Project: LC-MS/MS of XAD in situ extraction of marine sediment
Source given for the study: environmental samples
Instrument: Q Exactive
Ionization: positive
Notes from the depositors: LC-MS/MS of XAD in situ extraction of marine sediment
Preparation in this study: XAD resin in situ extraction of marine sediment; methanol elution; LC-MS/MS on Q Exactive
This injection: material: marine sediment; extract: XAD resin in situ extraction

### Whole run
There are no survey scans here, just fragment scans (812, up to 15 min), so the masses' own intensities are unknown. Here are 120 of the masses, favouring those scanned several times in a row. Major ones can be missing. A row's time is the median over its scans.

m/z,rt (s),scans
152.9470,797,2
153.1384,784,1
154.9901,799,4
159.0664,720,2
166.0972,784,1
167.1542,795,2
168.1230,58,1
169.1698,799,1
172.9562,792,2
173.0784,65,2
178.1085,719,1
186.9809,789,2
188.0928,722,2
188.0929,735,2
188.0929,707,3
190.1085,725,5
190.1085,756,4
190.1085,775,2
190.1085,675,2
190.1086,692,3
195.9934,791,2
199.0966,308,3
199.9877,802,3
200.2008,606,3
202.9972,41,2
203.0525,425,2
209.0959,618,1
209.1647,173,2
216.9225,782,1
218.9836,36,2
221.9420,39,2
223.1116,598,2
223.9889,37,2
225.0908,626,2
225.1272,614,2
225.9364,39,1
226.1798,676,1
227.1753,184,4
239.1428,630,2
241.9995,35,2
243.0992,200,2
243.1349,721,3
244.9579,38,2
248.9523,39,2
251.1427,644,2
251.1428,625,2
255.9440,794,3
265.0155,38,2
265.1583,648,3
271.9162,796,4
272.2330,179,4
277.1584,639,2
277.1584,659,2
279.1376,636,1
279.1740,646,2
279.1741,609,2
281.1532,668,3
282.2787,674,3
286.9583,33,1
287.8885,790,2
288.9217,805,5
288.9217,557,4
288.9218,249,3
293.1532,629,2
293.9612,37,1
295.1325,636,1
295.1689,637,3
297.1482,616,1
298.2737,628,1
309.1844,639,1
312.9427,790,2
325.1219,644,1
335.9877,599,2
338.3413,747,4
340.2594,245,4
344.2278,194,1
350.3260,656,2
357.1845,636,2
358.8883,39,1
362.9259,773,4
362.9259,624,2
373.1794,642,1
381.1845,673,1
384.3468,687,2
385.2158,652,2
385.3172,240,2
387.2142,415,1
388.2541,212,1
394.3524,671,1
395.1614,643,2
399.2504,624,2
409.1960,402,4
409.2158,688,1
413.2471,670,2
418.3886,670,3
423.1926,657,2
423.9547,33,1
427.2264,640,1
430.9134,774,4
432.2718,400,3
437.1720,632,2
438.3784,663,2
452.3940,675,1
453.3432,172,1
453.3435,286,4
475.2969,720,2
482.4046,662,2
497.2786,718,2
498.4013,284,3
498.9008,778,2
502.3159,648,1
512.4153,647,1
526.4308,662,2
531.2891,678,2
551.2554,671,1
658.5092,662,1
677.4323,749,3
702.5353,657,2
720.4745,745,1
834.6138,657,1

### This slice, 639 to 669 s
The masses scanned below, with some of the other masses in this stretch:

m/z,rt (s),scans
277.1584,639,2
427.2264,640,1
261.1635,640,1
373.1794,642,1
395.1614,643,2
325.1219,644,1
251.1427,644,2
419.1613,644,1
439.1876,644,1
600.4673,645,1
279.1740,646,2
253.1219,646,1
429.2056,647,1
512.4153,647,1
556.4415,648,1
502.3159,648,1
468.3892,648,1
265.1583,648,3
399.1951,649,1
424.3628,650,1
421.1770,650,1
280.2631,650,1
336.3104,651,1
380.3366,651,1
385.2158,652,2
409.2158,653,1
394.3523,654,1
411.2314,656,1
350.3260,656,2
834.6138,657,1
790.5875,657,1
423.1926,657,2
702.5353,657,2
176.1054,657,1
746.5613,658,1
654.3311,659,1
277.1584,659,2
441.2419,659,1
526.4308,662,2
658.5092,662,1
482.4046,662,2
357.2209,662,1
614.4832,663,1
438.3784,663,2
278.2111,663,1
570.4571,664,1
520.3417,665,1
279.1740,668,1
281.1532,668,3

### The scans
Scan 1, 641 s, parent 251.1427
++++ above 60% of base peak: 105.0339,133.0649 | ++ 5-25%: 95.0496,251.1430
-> Composition C18H19O+; not identified further.
Peak formulas, by exact mass:
95.0496: C6H7O+
105.0339: C7H5O+
133.0649: C9H9O+
251.1430: C18H19O+ (precursor)

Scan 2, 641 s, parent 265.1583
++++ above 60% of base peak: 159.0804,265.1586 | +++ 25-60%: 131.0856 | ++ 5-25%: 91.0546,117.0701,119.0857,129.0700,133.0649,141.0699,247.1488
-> Likely formula C19H20O ([M+H]+, ion C19H21O+).
Peak formulas, by exact mass:
91.0546: C7H7+
117.0701: C9H9+
119.0857: C9H11+
129.0700: C10H9+
131.0856: C10H11+
133.0649: C9H9O+
141.0699: C11H9+
159.0804: C11H11O+
247.1488: C19H19+ (loss of H2O)
265.1586: C19H21O+ (precursor)

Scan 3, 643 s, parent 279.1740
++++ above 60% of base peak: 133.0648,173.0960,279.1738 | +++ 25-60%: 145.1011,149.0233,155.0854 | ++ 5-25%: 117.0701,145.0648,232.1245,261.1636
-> Composition C20H23O+; not identified further.
Peak formulas, by exact mass:
117.0701: C9H9+
133.0648: C9H9O+
145.0648: C10H9O+
145.1011: C11H13+
155.0854: C12H11+
173.0960: C12H13O+
232.1245: C18H16+•
279.1738: C20H23O+ (precursor)

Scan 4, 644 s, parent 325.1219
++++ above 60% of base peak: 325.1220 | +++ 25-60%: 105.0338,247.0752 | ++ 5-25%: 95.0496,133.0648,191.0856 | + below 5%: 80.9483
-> Likely formula C23H16O2 ([M+H]+, ion C23H17O2+).
Peak formulas, by exact mass:
95.0496: C6H7O+
105.0338: C7H5O+
133.0648: C9H9O+
191.0856: C15H11+
247.0752: C17H11O2+ (loss of C6H6)
325.1220: C23H17O2+ (precursor)

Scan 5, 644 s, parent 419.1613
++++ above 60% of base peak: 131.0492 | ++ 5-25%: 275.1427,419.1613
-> No confident formula. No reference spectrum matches.

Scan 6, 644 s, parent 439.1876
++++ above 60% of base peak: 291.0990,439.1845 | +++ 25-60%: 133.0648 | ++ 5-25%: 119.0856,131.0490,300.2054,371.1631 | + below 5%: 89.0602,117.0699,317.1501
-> Low-mass fragments fit 133.0648 C9H9O+, 119.0856 C9H11+. No confident formula. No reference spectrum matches.

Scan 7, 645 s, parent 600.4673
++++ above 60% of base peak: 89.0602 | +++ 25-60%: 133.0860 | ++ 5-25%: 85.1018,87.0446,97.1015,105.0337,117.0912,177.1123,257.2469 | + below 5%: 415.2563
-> Likely formula C30H62O10 ([M+NH4]+, ion C30H66NO10+). Likely class: Organooxygen compounds.
Peak formulas, by exact mass:
85.1018: C6H13+
87.0446: C4H7O2+
89.0602: C4H9O2+
97.1015: C7H13+
105.0337: C7H5O+
117.0912: C6H13O2+
133.0860: C6H13O3+
177.1123: C8H17O4+
415.2563: C18H39O10+
Possible structures for C30H62O10 [M+NH4]+ (probability):
CCCCCCCCCCOCC(C)OCC(C)OCCOCCOCCOCCOCCOCCOCCO: 51%
Polidocanol, CCCCCCCCCCCCOCCOCCOCCOCCOCCOCCOCCOCCOCCO: 3%
other: 46%

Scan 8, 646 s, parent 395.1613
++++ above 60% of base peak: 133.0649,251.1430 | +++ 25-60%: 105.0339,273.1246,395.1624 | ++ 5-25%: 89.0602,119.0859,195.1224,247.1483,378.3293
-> Low-mass fragments fit 119.0859 C9H11+, 89.0602 C4H9O2+. No confident formula. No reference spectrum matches.

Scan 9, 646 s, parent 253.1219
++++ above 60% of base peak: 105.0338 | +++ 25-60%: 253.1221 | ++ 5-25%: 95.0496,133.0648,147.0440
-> Likely formula C17H16O2 ([M+H]+, ion C17H17O2+). Likely class: Linear 1,3-diarylpropanoids.
Peak formulas, by exact mass:
95.0496: C6H7O+
105.0338: C7H5O+
133.0648: C9H9O+
147.0440: C9H7O2+
253.1221: C17H17O2+ (precursor)

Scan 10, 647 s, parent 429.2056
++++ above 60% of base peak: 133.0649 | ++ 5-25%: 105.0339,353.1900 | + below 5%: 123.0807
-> Level 4: C28H29O4+.
Peak formulas, by exact mass:
105.0339: C7H5O+
123.0807: C8H11O+
133.0649: C9H9O+
353.1900: C26H25O+ (loss of C2H4O3)

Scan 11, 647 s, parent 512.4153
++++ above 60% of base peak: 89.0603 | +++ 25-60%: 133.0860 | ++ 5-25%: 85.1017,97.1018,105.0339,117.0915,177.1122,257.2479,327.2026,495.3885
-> Likely Dodecylheptaglycol, CCCCCCCCCCCCOCCOCCOCCOCCOCCOCCOCCO or a close isomer (C26H54O8, [M+NH4]+). Likely class: Organooxygen compounds.
Peak formulas, by exact mass:
85.1017: C6H13+
89.0603: C4H9O2+
97.1018: C7H13+
105.0339: C7H5O+
117.0915: C6H13O2+
133.0860: C6H13O3+
177.1122: C8H17O4+
257.2479: C16H33O2+
327.2026: C14H31O8+

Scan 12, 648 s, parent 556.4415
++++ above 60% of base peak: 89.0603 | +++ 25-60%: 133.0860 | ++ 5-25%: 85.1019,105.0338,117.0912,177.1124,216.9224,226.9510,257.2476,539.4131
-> [M+NH4]+ of C28H58O9; a weak lead is Octaethylene glycol monododecyl ether, CCCCCCCCCCCCOCCOCCOCCOCCOCCOCCOCCOCCO or something close to it. Likely class: Organooxygen compounds.
Peak formulas, by exact mass:
85.1019: C6H13+
89.0603: C4H9O2+
105.0338: C7H5O+
117.0912: C6H13O2+
133.0860: C6H13O3+
177.1124: C8H17O4+
257.2476: C16H33O2+

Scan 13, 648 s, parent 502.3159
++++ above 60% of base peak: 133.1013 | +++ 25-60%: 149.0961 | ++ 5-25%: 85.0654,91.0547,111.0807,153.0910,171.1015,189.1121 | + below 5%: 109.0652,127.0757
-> C29H40O6, [M+NH4]+: C(CC)c1ccc(C2OC(CCC)C3OC(c4ccc(CCC)cc4)OC(C(O)CO)C3O2)cc1 or an isomer (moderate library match). Belongs to Benzenoids / Benzene and substituted derivatives.
Peak formulas, by exact mass:
85.0654: C5H9O+
91.0547: C7H7+
109.0652: C7H9O+
133.1013: C10H13+
149.0961: C10H13O+
153.0910: C9H13O2+
171.1015: C9H15O3+
189.1121: C9H17O4+

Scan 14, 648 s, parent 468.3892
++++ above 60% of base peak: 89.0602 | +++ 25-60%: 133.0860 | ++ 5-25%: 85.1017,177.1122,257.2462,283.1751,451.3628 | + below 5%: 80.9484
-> Likely formula C24H50O7 ([M+NH4]+, ion C24H54NO7+). Likely class: Organooxygen compounds.
Peak formulas, by exact mass:
85.1017: C6H13+
283.1751: C12H27O7+
451.3628: C24H51O7+ (loss of NH3)
Possible structures for C24H50O7 [M+NH4]+ (probability):
Hexaethylene glycol monododecyl ether, CCCCCCCCCCCCOCCOCCOCCOCCOCCOCCO: 38%
CCCCCCCCCCC(C)OCCOCCOCCOCCOCCOCCO (in silico): 5%
other: 57%

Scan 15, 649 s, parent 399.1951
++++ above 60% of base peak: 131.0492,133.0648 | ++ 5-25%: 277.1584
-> Low-mass fragments fit 133.0648 C9H9O+. Formula candidates: C19H31N2O5S+ 0.16. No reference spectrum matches.

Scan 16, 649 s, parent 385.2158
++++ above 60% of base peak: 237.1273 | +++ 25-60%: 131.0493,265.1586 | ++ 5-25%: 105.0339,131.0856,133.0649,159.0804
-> Low-mass fragments fit 131.0856 C10H11+. Formula candidates: C19H33N2O4S+ 0.17. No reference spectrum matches.

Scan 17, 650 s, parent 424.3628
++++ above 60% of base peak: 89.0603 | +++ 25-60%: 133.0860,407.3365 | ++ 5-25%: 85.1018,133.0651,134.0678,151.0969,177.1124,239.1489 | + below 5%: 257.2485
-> Likely Laureth-5, CCCCCCCCCCCCOCCOCCOCCOCCOCCO or a close isomer (C22H46O6, [M+NH4]+). Likely class: Organooxygen compounds.
Peak formulas, by exact mass:
85.1018: C6H13+
133.0651: C9H9O+
151.0969: C6H15O4+
239.1489: C10H23O6+

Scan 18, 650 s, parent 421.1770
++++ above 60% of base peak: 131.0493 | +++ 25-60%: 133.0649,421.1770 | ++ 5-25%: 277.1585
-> No confident formula. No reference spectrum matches.

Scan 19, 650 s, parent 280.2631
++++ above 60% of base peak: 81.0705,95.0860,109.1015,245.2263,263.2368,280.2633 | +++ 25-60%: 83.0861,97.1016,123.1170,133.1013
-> Composition C18H34NO+; not identified further. Likely class: Fatty Acyls.
Peak formulas, by exact mass:
81.0705: C6H9+
83.0861: C6H11+
95.0860: C7H11+
97.1016: C7H13+
109.1015: C8H13+
123.1170: C9H15+
133.1013: C10H13+
245.2263: C18H29+ (loss of H2O + NH3)
263.2368: C18H31O+ (loss of NH3)
280.2633: C18H34NO+ (precursor)

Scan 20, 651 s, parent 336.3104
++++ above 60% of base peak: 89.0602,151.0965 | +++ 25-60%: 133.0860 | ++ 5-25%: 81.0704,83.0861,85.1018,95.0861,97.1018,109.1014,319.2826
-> Likely Triethylene Glycol Monododecyl Ether, CCCCCCCCCCCCOCCOCCOCCO or a close isomer (C18H38O4, [M+NH4]+). Likely class: Organooxygen compounds.
Peak formulas, by exact mass:
81.0704: C6H9+
83.0861: C6H11+
85.1018: C6H13+
95.0861: C7H11+
97.1018: C7H13+
109.1014: C8H13+
151.0965: C6H15O4+

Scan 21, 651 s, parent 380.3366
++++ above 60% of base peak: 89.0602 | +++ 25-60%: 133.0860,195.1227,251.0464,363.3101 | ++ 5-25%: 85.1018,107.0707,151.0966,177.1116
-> Likely 3,6,9,12-Tetraoxatetracosan-1-ol, CCCCCCCCCCCCOCCOCCOCCOCCO or a close isomer (C20H42O5, [M+NH4]+). Likely class: Organooxygen compounds.
Peak formulas, by exact mass:
85.1018: C6H13+
107.0707: C4H11O3+
151.0966: C6H15O4+
195.1227: C8H19O5+

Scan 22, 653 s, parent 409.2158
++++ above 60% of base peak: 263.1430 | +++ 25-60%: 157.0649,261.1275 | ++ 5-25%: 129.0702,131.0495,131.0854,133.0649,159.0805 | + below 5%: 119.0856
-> Formula candidates: C29H29O2+ 0.81. Under C29H29O2+: assigned ions: 263.1430 C19H19O+, 261.1275 C19H17O+, 159.0805 C11H11O+, 157.0649 C11H9O+, 133.0649 C9H9O+, 131.0854 C10H11+, 131.0495 C9H7O+, 129.0702 C10H9+, 119.0856 C9H11+. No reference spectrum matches.

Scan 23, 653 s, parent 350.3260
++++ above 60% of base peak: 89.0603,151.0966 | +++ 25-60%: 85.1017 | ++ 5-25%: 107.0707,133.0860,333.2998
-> [M+NH4]+ of C19H40O4; a weak lead is 2-[2-(2-tridecoxyethoxy)ethoxy]ethanol, CCCCCCCCCCCCCOCCOCCOCCO or something close to it. Likely class: Organooxygen compounds.
Peak formulas, by exact mass:
85.1017: C6H13+
107.0707: C4H11O3+
151.0966: C6H15O4+

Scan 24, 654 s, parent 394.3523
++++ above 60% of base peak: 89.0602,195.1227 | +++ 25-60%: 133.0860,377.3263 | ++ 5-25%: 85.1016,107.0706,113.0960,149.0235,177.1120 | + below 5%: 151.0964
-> Likely formula C21H44O5 ([M+NH4]+, ion C21H48NO5+). Likely class: Organooxygen compounds.
Peak formulas, by exact mass:
85.1016: C6H13+
107.0706: C4H11O3+
113.0960: C7H13O+
151.0964: C6H15O4+
195.1227: C8H19O5+
377.3263: C21H45O5+ (loss of NH3)
Possible structures for C21H44O5 [M+NH4]+ (probability):
2-[2-[2-(2-tridecoxyethoxy)ethoxy]ethoxy]ethanol, CCCCCCCCCCCCCOCCOCCOCCOCCO: 39%
2-[2-[2-[2-(11-methyldodecoxy)ethoxy]ethoxy]ethoxy]ethanol, CC(C)CCCCCCCCCCOCCOCCOCCOCCO: 11%
CCCCCCCCCC(C)CCOCCOCCOCCOCCO (in silico): 3%
other: 47%

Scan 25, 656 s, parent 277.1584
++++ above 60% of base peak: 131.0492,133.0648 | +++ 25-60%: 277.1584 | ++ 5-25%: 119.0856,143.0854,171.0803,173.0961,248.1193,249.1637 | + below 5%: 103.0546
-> Tentative composition C20H21O+.
Peak formulas, by exact mass:
103.0546: C8H7+
119.0856: C9H11+
131.0492: C9H7O+
133.0648: C9H9O+
143.0854: C11H11+
171.0803: C12H11O+
173.0961: C12H13O+
249.1637: C19H21+ (loss of CO)
277.1584: C20H21O+ (precursor)

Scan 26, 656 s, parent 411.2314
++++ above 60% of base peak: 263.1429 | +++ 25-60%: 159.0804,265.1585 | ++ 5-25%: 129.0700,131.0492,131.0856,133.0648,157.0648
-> Low-mass fragments fit 157.0648 C11H9O+, 133.0648 C9H9O+, 131.0856 C10H11+, 129.0700 C10H9+. Formula candidates: C21H35N2O4S+ 0.21. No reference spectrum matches.

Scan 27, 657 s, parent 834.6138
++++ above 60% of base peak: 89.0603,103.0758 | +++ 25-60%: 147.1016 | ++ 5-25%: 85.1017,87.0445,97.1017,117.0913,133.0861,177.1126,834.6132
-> Likely formula C41H84O15 ([M+NH4]+, ion C41H88NO15+). Likely class: Organooxygen compounds.
Peak formulas, by exact mass:
85.1017: C6H13+
87.0445: C4H7O2+
89.0603: C4H9O2+
97.1017: C7H13+
103.0758: C5H11O2+
117.0913: C6H13O2+
133.0861: C6H13O3+
147.1016: C7H15O3+
177.1126: C8H17O4+
834.6132: C41H88NO15+ (precursor)
Possible structures for C41H84O15 [M+NH4]+ (probability):
CCCCCCCCCCCCOCCOCCOCCOCCOCCOCCOCCOCCOCCOCCOCCOCCOCCOCCOC (in silico): 12%
other: 88%

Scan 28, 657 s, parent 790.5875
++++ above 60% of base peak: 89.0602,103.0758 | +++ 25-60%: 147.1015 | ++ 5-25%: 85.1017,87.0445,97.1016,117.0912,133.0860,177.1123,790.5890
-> [M+NH4]+ of C39H80O14; a weak lead is CCCCCCCCCCCCCOCCOCCOCCOCCOCCOCCOCCOCCOCCOCCOCCOCCOCCO or something close to it. Likely class: Organooxygen compounds.
Peak formulas, by exact mass:
85.1017: C6H13+
87.0445: C4H7O2+
89.0602: C4H9O2+
97.1016: C7H13+
103.0758: C5H11O2+
117.0912: C6H13O2+
133.0860: C6H13O3+
147.1015: C7H15O3+
177.1123: C8H17O4+
790.5890: C39H84NO14+ (precursor)
Possible structures for C39H80O14 [M+NH4]+ (probability):
CCCCCCCCCCCCCOCCOCCOCCOCCOCCOCCOCCOCCOCCOCCOCCOCCOCCO: 10%
other: 90%

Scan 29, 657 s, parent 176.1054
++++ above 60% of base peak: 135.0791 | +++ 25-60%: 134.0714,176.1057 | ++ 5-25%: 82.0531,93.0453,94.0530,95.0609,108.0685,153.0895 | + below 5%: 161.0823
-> Low-mass fragments fit 134.0714 C7H8N3+. No confident formula. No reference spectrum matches.

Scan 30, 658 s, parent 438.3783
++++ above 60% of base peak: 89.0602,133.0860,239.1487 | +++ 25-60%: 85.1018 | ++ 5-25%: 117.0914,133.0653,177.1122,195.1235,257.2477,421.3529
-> Likely formula C23H48O6 ([M+NH4]+, ion C23H52NO6+). Likely class: Organooxygen compounds.
Peak formulas, by exact mass:
85.1018: C6H13+
117.0914: C6H13O2+
133.0653: C9H9O+
195.1235: C8H19O5+
239.1487: C10H23O6+
421.3529: C23H49O6+ (loss of NH3)

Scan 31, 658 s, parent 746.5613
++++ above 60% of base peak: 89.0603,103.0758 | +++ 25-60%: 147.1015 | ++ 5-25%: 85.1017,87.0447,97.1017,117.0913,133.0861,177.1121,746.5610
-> [M+NH4]+ of C37H76O13; a weak lead is CCCCCCCCCCCCOCCOCCOCCOCCOCCOCCOCCOCCOCCOCCOCCOCCOC or something close to it. Likely class: Organooxygen compounds.
Peak formulas, by exact mass:
85.1017: C6H13+
87.0447: C4H7O2+
89.0603: C4H9O2+
97.1017: C7H13+
103.0758: C5H11O2+
117.0913: C6H13O2+
133.0861: C6H13O3+
147.1015: C7H15O3+
177.1121: C8H17O4+
746.5610: C37H80NO13+ (precursor)

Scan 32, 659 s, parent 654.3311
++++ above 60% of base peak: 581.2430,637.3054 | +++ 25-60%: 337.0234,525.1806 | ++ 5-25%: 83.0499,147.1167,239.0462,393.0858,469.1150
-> [M+NH4]+ of C33H50O8P2; best candidate, uncertain: CC(C)(C)c1ccc(OP2(=O)OCC3(CO2)COP(=O)(Oc2ccc(C(C)(C)C)cc2C(C)(C)C)OC3)c(C(C)(C)C)c1. Likely class: Organic phosphoric acids and derivatives.
Peak formulas, by exact mass:
83.0499: C5H7O+
147.1167: C11H15+
239.0462: C4H17O7P2+
525.1806: C25H35O8P2+
581.2430: C29H43O8P2+ (loss of C4H11N)
637.3054: C33H51O8P2+ (loss of NH3)
Possible structures for C33H50O8P2 [M+NH4]+ (probability):
CC(C)(C)c1ccc(OP2(=O)OCC3(CO2)COP(=O)(Oc2ccc(C(C)(C)C)cc2C(C)(C)C)OC3)c(C(C)(C)C)c1: 66%
other: 34%

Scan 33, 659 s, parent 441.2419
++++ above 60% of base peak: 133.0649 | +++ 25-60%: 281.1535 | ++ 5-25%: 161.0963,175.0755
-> Formula candidates: C22H37N2O5S+ 0.49. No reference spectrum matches.

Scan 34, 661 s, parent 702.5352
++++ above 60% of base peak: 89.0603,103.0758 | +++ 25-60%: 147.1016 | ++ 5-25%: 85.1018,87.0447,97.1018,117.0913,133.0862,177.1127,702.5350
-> Likely formula C35H72O12 ([M+NH4]+, ion C35H76NO12+). Likely class: Organooxygen compounds.
Peak formulas, by exact mass:
85.1018: C6H13+
87.0447: C4H7O2+
89.0603: C4H9O2+
97.1018: C7H13+
103.0758: C5H11O2+
117.0913: C6H13O2+
133.0862: C6H13O3+
147.1016: C7H15O3+
177.1127: C8H17O4+
702.5350: C35H76NO12+ (precursor)
Possible structures for C35H72O12 [M+NH4]+ (probability):
CCCCCCCCCCCCOCCOCCOCCOCCOCCOCCOCCOCCOCCOCCOCCOC: 48%
other: 52%

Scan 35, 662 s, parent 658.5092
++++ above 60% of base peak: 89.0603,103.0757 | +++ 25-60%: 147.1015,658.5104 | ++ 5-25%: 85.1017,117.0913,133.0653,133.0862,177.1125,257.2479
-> Likely formula C33H68O11 ([M+NH4]+, ion C33H72NO11+). Likely class: Organooxygen compounds.
Peak formulas, by exact mass:
85.1017: C6H13+
89.0603: C4H9O2+
103.0757: C5H11O2+
117.0913: C6H13O2+
133.0653: C9H9O+
133.0862: C6H13O3+
147.1015: C7H15O3+
177.1125: C8H17O4+
257.2479: C16H33O2+
658.5104: C33H72NO11+ (precursor)
Possible structures for C33H68O11 [M+NH4]+ (probability):
CCCCCCCCCCCCOCCOCCOCCOCCOCCOCCOCCOCCOCCOCCOC: 50%
CCCCCCCCCCCCOCCOCCCOCCOCCOCCOCCOCCOCCOCCOCCO: 7%
CCCCCCCCCCCCOCCOCCOCCOCCOCCOCCOCCOCCOCCOCCCO: 3%
other: 40%

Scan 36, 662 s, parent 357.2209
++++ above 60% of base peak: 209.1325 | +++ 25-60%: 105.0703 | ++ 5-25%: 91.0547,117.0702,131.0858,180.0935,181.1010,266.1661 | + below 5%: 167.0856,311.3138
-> Likely formula C26H28O ([M+H]+, ion C26H29O+).
Peak formulas, by exact mass:
91.0547: C7H7+
105.0703: C8H9+
117.0702: C9H9+
131.0858: C10H11+
167.0856: C13H11+
181.1010: C14H13+
209.1325: C16H17+

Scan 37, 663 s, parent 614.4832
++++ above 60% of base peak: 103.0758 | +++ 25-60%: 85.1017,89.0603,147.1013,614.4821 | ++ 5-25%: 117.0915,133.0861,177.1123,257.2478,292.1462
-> Likely formula C31H64O10 ([M+NH4]+, ion C31H68NO10+). Likely class: Organooxygen compounds.
Peak formulas, by exact mass:
85.1017: C6H13+
89.0603: C4H9O2+
103.0758: C5H11O2+
117.0915: C6H13O2+
133.0861: C6H13O3+
147.1013: C7H15O3+
177.1123: C8H17O4+
257.2478: C16H33O2+
614.4821: C31H68NO10+ (precursor)
Possible structures for C31H64O10 [M+NH4]+ (probability):
CCCCCCCCCCCCOCCOCCOCCOCCOCCOCCOCCOCCOCCOC: 53%
other: 47%

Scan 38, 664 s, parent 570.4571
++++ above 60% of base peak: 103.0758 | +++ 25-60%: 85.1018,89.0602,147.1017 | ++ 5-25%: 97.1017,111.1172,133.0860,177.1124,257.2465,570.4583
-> [M+NH4]+ of C29H60O9; a weak lead is CCCCCCCCCCCCOCCOCCOCCOCCOCCOCCOCCOCCOC or something close to it. Likely class: Organooxygen compounds.
Peak formulas, by exact mass:
85.1018: C6H13+
89.0602: C4H9O2+
97.1017: C7H13+
103.0758: C5H11O2+
111.1172: C8H15+
133.0860: C6H13O3+
147.1017: C7H15O3+
177.1124: C8H17O4+
570.4583: C29H64NO9+ (precursor)

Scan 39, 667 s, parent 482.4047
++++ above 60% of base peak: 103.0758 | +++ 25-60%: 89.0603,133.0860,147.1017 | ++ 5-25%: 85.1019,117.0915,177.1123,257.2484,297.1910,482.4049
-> [M+NH4]+ of C25H52O7; a weak lead is CCCCCCCCCCCCOCCOCCOCCOCCOCCOCCOC or something close to it. Likely class: Organooxygen compounds.
Peak formulas, by exact mass:
85.1019: C6H13+
103.0758: C5H11O2+
117.0915: C6H13O2+
147.1017: C7H15O3+
257.2484: C16H33O2+
297.1910: C13H29O7+
482.4049: C25H56NO7+ (precursor)

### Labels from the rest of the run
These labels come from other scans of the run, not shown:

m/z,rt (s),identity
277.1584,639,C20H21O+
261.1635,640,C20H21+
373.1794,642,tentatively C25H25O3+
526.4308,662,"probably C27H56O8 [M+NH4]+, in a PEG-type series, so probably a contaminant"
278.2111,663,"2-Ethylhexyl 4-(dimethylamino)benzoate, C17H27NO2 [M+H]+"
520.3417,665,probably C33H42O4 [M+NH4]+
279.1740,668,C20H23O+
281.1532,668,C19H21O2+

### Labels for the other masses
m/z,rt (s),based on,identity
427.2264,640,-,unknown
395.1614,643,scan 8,unknown
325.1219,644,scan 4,probably C23H16O2 [M+H]+
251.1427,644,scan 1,C18H19O+
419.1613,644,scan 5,unknown
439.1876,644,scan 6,unknown
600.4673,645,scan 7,"probably C30H62O10 [M+NH4]+, in a PEG-type series, so probably a contaminant"
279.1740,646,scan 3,C20H23O+
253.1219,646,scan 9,probably C17H16O2 [M+H]+
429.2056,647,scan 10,C28H29O4+
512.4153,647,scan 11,"likely Dodecylheptaglycol or an isomer, C26H54O8 [M+NH4]+, usually a lab contaminant"
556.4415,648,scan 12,"tentatively Octaethylene glycol monododecyl ether or an isomer, C28H58O9 [M+NH4]+, usually a lab contaminant"
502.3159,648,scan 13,"tentatively CCCc1ccc(C2OC(C(O)CO)C3OC(c4ccc(CCC)cc4)OC(CCC)C3O2)cc1 or an isomer, C29H40O6 [M+NH4]+"
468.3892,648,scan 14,"probably C24H50O7 [M+NH4]+, in a PEG-type series, so probably a contaminant"
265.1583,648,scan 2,probably C19H20O [M+H]+
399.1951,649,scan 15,unknown
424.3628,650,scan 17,"likely Laureth-5 or an isomer, C22H46O6 [M+NH4]+, usually a lab contaminant"
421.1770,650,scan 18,unknown
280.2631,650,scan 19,C18H34NO+
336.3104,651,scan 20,"likely Triethylene Glycol Monododecyl Ether or an isomer, C18H38O4 [M+NH4]+, usually a lab contaminant"
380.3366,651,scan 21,"likely 3,6,9,12-Tetraoxatetracosan-1-ol or an isomer, C20H42O5 [M+NH4]+, usually a lab contaminant"
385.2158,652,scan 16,unknown
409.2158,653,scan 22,unknown
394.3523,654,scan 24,"probably C21H44O5 [M+NH4]+, in a PEG-type series, so probably a contaminant"
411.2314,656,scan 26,unknown
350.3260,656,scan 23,"tentatively 2-[2-(2-tridecoxyethoxy)ethoxy]ethanol or an isomer, C19H40O4 [M+NH4]+, usually a lab contaminant"
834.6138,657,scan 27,"probably C41H84O15 [M+NH4]+, in a PEG-type series, so probably a contaminant"
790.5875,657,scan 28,"tentatively CCCCCCCCCCCCCOCCOCCOCCOCCOCCOCCOCCOCCOCCOCCOCCOCCOCCO or an isomer, C39H80O14 [M+NH4]+, usually a lab contaminant"
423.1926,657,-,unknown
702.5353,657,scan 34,"probably C35H72O12 [M+NH4]+, in a PEG-type series, so probably a contaminant"
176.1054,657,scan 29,unknown
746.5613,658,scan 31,"tentatively CCCCCCCCCCCCOCCOCCOCCOCCOCCOCCOCCOCCOCCOCCOCCOCCOC or an isomer, C37H76O13 [M+NH4]+, usually a lab contaminant"
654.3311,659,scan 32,"tentatively CC(C)(C)c1ccc(OP2(=O)OCC3(CO2)COP(=O)(Oc2ccc(C(C)(C)C)cc2C(C)(C)C)OC3)c(C(C)(C)C)c1, C33H50O8P2 [M+NH4]+, usually a lab contaminant"
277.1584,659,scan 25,tentatively C20H21O+
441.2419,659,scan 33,unknown
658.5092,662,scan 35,"probably C33H68O11 [M+NH4]+, in a PEG-type series, so probably a contaminant"
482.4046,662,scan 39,"tentatively CCCCCCCCCCCCOCCOCCOCCOCCOCCOCCOC or an isomer, C25H52O7 [M+NH4]+, usually a lab contaminant"
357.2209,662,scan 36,probably C26H28O [M+H]+
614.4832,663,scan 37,"probably C31H64O10 [M+NH4]+, in a PEG-type series, so probably a contaminant"
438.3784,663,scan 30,"probably C23H48O6 [M+NH4]+, in a PEG-type series, so probably a contaminant"
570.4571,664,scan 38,"tentatively CCCCCCCCCCCCOCCOCCOCCOCCOCCOCCOCCOCCOC or an isomer, C29H60O9 [M+NH4]+, usually a lab contaminant"